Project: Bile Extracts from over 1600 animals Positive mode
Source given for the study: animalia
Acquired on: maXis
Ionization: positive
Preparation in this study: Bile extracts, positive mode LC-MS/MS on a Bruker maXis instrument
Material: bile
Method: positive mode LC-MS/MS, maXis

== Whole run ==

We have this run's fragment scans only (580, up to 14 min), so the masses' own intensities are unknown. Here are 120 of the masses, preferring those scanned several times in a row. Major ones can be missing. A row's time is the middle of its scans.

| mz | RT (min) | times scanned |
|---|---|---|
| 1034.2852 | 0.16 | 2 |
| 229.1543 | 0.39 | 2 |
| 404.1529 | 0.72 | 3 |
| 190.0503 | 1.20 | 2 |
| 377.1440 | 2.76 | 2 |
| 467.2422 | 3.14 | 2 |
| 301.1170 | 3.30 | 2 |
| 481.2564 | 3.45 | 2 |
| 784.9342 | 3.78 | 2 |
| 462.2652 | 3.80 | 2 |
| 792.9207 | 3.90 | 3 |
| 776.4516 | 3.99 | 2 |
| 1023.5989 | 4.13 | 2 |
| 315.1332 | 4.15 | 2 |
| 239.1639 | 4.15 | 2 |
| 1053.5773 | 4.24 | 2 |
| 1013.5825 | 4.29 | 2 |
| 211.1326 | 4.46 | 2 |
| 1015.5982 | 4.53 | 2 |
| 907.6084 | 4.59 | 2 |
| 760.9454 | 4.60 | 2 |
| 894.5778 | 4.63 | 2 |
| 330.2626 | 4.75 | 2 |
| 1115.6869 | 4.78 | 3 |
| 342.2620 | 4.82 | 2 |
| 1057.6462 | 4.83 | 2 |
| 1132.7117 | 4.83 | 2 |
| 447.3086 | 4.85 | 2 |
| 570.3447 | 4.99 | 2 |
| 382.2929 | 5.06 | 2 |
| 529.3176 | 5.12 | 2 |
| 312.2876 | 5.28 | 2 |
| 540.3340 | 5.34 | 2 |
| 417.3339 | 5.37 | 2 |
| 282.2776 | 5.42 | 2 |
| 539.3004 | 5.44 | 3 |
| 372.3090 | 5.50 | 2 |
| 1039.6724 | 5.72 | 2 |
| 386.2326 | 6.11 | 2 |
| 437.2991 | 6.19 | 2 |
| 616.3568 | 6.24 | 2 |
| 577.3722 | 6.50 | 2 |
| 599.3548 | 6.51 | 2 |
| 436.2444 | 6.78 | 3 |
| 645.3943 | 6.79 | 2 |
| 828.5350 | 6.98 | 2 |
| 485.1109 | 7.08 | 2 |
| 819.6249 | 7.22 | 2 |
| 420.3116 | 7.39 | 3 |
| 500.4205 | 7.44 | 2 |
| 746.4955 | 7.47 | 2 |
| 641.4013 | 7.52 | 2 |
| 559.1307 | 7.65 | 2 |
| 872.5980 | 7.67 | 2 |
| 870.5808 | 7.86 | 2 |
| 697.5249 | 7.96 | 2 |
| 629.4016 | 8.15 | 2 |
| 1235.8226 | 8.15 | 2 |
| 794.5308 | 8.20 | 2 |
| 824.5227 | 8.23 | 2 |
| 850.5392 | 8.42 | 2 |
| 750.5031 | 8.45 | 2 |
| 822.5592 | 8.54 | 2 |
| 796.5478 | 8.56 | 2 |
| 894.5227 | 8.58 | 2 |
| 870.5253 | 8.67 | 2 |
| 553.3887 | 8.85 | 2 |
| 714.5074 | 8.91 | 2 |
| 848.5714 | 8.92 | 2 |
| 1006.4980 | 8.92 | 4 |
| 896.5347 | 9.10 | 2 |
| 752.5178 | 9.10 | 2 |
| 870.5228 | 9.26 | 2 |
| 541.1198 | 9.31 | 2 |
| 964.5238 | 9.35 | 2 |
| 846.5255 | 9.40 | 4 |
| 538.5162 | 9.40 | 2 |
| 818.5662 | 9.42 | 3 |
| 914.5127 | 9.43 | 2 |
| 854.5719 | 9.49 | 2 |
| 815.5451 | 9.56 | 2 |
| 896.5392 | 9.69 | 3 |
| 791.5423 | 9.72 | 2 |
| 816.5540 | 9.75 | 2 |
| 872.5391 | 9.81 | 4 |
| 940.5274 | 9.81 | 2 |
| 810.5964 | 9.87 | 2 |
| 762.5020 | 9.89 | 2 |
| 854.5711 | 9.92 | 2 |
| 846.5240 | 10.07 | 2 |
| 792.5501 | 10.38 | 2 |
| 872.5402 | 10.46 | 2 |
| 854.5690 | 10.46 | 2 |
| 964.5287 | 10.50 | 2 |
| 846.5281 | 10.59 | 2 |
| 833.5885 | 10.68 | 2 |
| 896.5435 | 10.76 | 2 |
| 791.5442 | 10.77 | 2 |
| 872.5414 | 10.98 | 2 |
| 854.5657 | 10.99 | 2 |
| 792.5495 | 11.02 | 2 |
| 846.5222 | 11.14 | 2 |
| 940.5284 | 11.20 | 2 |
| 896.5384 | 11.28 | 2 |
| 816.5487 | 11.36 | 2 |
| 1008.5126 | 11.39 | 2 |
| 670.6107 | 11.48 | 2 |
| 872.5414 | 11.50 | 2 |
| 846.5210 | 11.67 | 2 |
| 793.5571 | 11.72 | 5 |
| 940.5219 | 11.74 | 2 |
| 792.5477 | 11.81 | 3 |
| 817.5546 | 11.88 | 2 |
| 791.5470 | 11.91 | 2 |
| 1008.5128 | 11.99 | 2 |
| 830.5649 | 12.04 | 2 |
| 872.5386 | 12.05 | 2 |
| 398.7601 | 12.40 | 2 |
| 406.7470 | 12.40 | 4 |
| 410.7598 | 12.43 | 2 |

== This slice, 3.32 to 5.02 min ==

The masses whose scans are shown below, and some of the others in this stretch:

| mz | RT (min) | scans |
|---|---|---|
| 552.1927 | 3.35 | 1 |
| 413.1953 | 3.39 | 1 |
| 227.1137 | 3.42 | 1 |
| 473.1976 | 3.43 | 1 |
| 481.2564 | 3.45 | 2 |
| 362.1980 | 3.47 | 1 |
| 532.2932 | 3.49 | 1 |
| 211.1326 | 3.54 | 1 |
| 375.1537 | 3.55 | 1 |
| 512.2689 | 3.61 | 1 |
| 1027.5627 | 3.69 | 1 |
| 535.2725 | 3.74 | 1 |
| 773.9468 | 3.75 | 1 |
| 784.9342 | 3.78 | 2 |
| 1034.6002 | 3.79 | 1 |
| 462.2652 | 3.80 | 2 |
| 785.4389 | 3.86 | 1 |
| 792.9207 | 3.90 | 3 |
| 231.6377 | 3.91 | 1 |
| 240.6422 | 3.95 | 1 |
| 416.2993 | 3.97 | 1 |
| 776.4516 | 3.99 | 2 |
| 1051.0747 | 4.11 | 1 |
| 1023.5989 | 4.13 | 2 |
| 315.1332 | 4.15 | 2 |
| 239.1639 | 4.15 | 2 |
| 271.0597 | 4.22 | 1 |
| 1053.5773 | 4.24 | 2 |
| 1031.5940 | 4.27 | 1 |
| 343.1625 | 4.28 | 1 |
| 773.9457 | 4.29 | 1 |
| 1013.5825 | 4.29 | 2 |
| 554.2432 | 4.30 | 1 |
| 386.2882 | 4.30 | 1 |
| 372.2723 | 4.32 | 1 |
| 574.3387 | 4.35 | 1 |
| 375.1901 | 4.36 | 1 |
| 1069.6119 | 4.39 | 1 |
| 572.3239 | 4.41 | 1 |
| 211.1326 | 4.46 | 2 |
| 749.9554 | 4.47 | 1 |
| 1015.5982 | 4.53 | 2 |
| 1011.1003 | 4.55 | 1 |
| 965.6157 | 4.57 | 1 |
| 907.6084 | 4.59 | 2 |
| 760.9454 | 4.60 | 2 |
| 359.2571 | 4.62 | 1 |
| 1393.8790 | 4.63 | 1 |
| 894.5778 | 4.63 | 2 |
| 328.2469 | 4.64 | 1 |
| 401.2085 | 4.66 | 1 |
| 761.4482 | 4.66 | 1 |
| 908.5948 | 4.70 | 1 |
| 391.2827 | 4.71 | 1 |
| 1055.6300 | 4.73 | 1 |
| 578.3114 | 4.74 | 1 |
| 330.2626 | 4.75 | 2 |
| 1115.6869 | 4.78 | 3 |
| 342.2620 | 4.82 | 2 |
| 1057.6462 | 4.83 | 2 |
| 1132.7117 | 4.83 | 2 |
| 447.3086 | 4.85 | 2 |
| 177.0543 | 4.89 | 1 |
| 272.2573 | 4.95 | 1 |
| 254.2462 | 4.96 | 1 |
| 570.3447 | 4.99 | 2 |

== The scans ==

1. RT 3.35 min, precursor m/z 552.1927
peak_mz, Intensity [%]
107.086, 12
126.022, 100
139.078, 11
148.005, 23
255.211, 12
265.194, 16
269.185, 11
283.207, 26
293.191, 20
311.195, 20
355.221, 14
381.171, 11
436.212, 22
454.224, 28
Small ions: 107.086 C8H11+.

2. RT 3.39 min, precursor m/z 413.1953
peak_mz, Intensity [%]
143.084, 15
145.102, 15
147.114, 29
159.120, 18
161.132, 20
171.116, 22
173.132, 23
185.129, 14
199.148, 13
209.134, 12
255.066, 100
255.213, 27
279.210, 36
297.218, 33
Small ions: 173.132 C13H17+, 161.132 C12H17+, 145.102 C11H13+.

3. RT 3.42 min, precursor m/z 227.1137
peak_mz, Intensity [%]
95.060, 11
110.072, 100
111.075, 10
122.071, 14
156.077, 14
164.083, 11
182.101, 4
Putatively Carnosine (C9H14N4O3, [M+H]+): C(c1cnc[nH]1)C(NC(=O)CCN)C(=O)O Stereochemistry is not determined. Compound class: Organic acids and derivatives / Peptidomimetics.

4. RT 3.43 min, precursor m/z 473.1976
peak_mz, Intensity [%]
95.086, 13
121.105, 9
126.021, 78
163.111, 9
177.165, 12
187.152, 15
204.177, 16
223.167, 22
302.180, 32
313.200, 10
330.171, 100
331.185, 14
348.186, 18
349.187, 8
Small ions: 95.086 C7H11+.

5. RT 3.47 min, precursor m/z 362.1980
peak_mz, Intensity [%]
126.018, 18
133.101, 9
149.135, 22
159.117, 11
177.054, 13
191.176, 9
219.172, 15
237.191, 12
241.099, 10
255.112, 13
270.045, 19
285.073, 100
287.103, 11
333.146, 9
Fragment formulas: 177.054 C10H9O3+, 159.117 C12H15+, 133.101 C10H13+, 126.018 C5H4NO3+. Tentative composition C17H32NO5S+. Some main peaks are unassigned, so the spectrum may be mixed.

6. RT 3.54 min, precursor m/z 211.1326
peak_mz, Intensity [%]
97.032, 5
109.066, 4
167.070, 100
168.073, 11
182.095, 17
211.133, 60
Tentative composition C12H19O3+. This spectrum alone may not be enough to confirm it.

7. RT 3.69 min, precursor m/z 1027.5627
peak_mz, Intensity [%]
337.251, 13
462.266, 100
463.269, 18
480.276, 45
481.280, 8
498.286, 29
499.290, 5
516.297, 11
Tentative composition C52H87N2O14S2+. Likely class: Steroids and steroid derivatives.

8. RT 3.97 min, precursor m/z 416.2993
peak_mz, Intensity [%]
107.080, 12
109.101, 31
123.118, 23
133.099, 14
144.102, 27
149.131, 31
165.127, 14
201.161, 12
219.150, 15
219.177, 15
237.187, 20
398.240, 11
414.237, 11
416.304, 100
Small ions: 109.101 C8H13+.

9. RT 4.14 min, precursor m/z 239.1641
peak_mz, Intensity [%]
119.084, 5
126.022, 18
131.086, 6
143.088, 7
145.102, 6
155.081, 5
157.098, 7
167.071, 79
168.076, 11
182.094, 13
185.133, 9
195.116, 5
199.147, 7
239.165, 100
Mass differences fit 3 H2O to 185.133. Assigned ions: 185.133 C14H17+, 167.071 C9H11O3+, 145.102 C11H13+. Tentative composition C14H23O3+.

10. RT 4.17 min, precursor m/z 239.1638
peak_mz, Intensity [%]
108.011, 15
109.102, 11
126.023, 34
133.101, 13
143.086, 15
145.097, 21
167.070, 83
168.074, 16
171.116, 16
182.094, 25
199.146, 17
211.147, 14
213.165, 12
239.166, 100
Tentative composition C14H23O3+.

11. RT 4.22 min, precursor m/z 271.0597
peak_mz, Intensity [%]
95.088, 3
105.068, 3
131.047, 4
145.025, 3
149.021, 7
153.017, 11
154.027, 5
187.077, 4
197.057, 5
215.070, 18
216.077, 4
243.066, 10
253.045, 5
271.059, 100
Mass differences fit CO to 243.066. Assigned ions: 215.070 C13H11O3+, 153.017 C7H5O4+. The ion is C15H11O5+.

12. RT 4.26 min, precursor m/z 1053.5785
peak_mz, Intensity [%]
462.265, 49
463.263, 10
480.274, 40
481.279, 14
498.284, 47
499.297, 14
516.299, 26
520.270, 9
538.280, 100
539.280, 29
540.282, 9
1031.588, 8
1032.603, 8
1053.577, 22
The ion is C52H90N2NaO14S2+.

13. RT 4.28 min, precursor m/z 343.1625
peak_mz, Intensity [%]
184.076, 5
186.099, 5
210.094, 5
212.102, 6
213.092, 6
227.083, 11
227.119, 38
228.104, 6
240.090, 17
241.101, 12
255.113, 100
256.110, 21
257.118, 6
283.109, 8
Fragment formulas: 283.109 C16H15N2O3+, 255.113 C15H15N2O2+, 227.119 C14H15N2O+, 213.092 C14H13O2+. Ion C19H23N2O4+, likely [M+H]+ of C19H22N2O4; structure open.

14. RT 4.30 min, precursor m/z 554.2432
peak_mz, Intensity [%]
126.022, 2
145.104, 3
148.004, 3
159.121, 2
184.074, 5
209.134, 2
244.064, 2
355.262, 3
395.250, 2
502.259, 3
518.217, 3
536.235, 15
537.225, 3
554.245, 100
Best formula C27H33FN7O3P as [M+H]+; not identified further.

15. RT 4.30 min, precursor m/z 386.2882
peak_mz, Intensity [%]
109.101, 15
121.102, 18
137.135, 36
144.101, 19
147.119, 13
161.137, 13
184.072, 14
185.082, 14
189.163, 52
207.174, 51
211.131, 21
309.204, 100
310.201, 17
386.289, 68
Assigned ions: 309.204 C18H29O4+, 211.131 C12H19O3+, 207.174 C14H23O+, 189.163 C14H21+, 144.101 C7H14NO2+, 121.102 C9H13+. Tentative composition C21H40NO5+.

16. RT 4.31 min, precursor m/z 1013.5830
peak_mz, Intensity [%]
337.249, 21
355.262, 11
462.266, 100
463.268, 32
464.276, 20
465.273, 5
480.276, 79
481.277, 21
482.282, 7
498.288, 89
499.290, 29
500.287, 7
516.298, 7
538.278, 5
Tentative composition C52H89N2O13S2+. This ion alone may not settle the call.

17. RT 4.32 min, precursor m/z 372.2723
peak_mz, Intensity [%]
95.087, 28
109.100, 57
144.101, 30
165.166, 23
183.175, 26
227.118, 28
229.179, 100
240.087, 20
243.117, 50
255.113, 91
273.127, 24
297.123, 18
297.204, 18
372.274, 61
Tentative composition C20H38NO5+. Some main peaks are unassigned, so the spectrum may be mixed.

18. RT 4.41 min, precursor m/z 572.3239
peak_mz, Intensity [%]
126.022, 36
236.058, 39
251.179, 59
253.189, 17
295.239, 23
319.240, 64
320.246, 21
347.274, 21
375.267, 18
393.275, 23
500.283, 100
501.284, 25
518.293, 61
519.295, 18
Peaks explained: 518.293 C29H44NO5S+, 500.283 C29H42NO4S+. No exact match. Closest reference: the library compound, CC(CCC(O)C(C)C(=O)NCCS(=O)(=O)O)C1CCC2C3C(O)CC4CC(O)CCC4(C)C3CC(O)C12C ([M+H]+ 574.3408), shifted by -2.0157 (-H2). Formula C29H49NO8S, [M+H]+. Likely change: two fewer hydrogens (one more ring or double bond). The scaffold is a hypothesis.

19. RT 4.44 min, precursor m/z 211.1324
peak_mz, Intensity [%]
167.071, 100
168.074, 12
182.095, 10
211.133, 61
Tentative composition C12H19O3+. This spectrum alone may not be enough to confirm it.

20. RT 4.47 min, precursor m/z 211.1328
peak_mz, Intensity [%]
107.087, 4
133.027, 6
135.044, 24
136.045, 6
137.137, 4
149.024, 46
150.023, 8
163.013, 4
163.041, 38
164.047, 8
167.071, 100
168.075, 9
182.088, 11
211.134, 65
Tentative composition C12H19O3+.

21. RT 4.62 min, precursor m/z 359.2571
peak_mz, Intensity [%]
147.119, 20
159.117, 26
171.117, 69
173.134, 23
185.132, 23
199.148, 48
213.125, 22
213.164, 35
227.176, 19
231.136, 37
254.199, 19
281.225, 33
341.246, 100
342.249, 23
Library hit: CC(CC(=O)O)C1CCC2C3C(O)CC4CC(O)CCC4(C)C3CC(O)C12C; C23H38O5; [M+H-2H2O]+.

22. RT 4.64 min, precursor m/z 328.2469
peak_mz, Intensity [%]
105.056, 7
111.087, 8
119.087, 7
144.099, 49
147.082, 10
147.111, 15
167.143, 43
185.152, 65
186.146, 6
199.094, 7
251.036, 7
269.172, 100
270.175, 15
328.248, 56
Mass differences fit C3H9N to 269.172. Tentative composition C18H34NO4+. Likely class: Fatty Acyls.

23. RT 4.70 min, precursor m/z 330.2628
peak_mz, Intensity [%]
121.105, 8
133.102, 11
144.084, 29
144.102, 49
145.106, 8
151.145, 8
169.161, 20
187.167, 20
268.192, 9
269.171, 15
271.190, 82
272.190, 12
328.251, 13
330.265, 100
Mass differences fit C3H9N to 271.190. Fragment formulas: 271.190 C15H27O4+, 268.192 C15H26NO3+, 144.102 C7H14NO2+, 133.102 C10H13+. Probably CAR 11:0, C18H35NO4, as [M+H]+.

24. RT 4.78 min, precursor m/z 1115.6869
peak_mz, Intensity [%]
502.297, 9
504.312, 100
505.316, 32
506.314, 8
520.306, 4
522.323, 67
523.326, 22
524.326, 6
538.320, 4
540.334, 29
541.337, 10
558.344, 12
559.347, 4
The ion is C58H103N2O14S2+.

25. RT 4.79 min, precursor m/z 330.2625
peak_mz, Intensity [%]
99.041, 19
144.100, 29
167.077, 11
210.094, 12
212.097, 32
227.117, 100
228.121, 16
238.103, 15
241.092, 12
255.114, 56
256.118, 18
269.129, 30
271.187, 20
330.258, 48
Tentative composition C18H36NO4+. Some main peaks are unassigned, so the spectrum may be mixed.

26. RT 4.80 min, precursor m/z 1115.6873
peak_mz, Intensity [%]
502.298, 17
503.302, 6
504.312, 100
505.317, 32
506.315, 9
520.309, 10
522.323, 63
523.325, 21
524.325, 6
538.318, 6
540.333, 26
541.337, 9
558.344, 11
The ion is C58H103N2O14S2+.

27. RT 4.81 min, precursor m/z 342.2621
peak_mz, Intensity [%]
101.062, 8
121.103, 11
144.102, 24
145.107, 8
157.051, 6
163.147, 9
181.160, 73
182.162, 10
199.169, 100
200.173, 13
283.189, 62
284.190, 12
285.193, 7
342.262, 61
Mass differences fit C3H9N to 283.189. Tentative composition C19H36NO4+. This scan alone may not settle the call.

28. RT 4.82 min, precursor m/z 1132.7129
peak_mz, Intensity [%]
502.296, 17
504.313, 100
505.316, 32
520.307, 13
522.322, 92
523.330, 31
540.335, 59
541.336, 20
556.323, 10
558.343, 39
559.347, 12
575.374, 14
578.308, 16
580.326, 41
The ion is C58H106N3O14S2+. This ion alone may not settle the call. Some main peaks are unassigned, so the spectrum may be mixed.

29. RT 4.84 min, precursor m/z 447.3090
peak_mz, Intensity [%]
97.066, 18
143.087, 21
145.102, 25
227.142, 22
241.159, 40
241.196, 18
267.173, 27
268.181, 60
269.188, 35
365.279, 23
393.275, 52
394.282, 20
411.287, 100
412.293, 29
Mass differences fit 2 H2O to 411.287. Tentatively 7alpha,12alpha-dihydroxy-3-oxocholest-4-en-27-oic acid, CC(CCCC(C)C1CCC2C3C(O)CC4=CC(=O)CCC4(C)C3CC(O)C12C)C(=O)O or a related isomer (C27H42O5, [M+H]+).
Ranked candidates for C27H42O5 [M+H]+:
7alpha,12alpha-dihydroxy-3-oxocholest-4-en-27-oic acid, CC(CCCC(C)C1CCC2C3C(O)CC4=CC(=O)CCC4(C)C3CC(O)C12C)C(=O)O 40%
CC(CCC(=O)C(C)(C)O)C1CCC2C3C(O)CC4=CC(=O)CCC4(C)C3CC(O)C12C 5%
other 55%

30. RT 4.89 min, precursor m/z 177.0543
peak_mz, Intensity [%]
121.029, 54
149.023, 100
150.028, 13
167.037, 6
Fragment formulas: 149.023 C8H5O3+, 121.029 C7H5O2+. The ion is C10H9O3+. Likely class: Benzene and substituted derivatives.

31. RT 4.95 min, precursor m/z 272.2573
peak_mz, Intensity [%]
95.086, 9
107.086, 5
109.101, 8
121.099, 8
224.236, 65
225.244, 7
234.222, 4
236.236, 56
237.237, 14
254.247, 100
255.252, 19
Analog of SPB 18:1;O2; mass difference -28.0313, -C2H4. That gives C16H33NO2 ([M+H]+). Treat the relationship as a lead only.

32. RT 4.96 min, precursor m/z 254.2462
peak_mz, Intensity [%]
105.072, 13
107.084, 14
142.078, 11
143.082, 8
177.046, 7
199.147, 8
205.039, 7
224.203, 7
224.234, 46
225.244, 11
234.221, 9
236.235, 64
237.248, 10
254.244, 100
Comes out with scan 31, and together they fit one molecule, C16H33NO2, as [M+H]+ there and [M+H-H2O]+ here. From this scan alone: Mass differences fit H2O to 236.235.

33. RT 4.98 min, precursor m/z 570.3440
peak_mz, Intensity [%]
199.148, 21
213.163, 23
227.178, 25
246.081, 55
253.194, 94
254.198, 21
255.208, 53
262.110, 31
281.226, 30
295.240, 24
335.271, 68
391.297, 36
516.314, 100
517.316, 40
Ion C30H52NO7S+, likely [M+H]+ of C30H51NO7S; structure open. Likely class: Steroids and steroid derivatives.
Ranked candidates:
CC(C=CC(C)C1CCC2C3C(O)CC4CC(O)CCC4(C)C3CC(O)C12C)C(C)C(=O)NCCS(=O)(=O)O as [M+H]+ (in silico) 10%
CC(CCC(C)(O)C(C)C(=O)NCCS(=O)(=O)O)C1CCC2C3C(O)CC4CC(O)CCC4(C)C3CC(O)C12C as [M+H-H2O]+ (in silico) 4%
other 86%

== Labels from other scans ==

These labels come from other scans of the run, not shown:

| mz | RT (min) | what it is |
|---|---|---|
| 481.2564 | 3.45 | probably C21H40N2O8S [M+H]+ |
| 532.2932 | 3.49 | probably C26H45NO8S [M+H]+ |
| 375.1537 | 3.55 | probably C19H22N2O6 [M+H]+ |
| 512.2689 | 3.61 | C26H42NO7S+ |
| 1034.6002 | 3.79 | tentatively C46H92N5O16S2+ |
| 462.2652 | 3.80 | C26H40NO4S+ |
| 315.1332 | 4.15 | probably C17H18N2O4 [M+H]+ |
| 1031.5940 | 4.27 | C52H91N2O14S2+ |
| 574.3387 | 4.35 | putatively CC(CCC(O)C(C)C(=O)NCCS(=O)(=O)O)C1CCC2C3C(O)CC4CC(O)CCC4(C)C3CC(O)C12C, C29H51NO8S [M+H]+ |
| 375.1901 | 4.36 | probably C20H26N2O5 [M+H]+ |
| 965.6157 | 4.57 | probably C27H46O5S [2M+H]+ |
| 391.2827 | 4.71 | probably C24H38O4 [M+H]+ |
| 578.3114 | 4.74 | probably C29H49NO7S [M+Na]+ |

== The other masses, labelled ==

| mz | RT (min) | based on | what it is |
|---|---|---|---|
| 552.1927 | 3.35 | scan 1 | unassigned |
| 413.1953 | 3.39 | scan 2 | unassigned |
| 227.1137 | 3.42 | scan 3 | putatively Carnosine, C9H14N4O3 [M+H]+ |
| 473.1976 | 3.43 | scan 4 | unassigned |
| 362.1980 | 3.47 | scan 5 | tentatively C17H32NO5S+ (the spectrum may be mixed) |
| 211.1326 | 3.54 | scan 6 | tentatively C12H19O3+ |
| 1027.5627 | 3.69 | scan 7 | tentatively C52H87N2O14S2+ |
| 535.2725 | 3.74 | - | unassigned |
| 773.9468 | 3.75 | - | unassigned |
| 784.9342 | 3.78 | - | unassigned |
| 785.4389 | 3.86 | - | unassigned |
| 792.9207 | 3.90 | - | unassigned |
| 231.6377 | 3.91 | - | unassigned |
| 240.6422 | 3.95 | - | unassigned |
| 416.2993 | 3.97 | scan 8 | unassigned |
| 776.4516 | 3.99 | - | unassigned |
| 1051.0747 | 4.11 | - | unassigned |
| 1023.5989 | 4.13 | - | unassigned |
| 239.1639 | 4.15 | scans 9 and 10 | tentatively C14H23O3+ |
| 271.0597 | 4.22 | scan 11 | probably C15H11O5+ |
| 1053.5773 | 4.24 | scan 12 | C52H90N2NaO14S2+ |
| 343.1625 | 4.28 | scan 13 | probably C19H22N2O4 [M+H]+ |
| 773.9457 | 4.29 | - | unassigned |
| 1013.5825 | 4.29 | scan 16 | tentatively C52H89N2O13S2+ |
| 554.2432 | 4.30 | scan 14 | probably C27H33FN7O3P [M+H]+ |
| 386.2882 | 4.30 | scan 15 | tentatively C21H40NO5+ |
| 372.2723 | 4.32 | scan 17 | tentatively C20H38NO5+ (the spectrum may be mixed) |
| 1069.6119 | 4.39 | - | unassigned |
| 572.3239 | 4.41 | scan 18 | probably C29H49NO8S [M+H]+ |
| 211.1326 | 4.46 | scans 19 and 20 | tentatively C12H19O3+ |
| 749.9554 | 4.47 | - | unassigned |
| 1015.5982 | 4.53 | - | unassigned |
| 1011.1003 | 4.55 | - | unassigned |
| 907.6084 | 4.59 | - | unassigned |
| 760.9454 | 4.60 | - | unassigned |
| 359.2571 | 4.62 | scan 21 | putatively CC(CC(=O)O)C1CCC2C3C(O)CC4CC(O)CCC4(C)C3CC(O)C12C, C23H38O5 [M+H-2H2O]+ |
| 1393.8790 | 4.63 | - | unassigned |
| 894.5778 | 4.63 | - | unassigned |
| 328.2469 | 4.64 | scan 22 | tentatively C18H34NO4+ |
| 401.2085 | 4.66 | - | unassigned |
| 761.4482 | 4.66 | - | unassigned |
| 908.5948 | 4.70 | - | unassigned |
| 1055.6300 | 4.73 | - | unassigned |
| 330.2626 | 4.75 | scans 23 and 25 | likely CAR 11:0, C18H35NO4 [M+H]+ |
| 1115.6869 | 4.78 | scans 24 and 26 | probably C58H103N2O14S2+ |
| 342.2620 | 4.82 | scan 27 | tentatively C19H36NO4+ |
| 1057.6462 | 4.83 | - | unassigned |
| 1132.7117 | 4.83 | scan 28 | probably C58H106N3O14S2+ (the spectrum may be mixed) |
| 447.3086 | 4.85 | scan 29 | tentatively 7alpha,12alpha-dihydroxy-3-oxocholest-4-en-27-oic acid or an isomer, C27H42O5 [M+H]+ |
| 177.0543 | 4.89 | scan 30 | C10H9O3+ |
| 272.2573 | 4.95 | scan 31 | probably C16H33NO2 [M+H]+ |
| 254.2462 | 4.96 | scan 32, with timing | probably [M+H-H2O]+ of the molecule that gives 272.2573 (C16H33NO2) |
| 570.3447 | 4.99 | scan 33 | probably C30H51NO7S [M+H]+ |

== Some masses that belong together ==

- At 4.95 min, 2 masses probably come from one molecule, C16H33NO2: 272.2573 [M+H]+ and 254.2462 [M+H-H2O]+.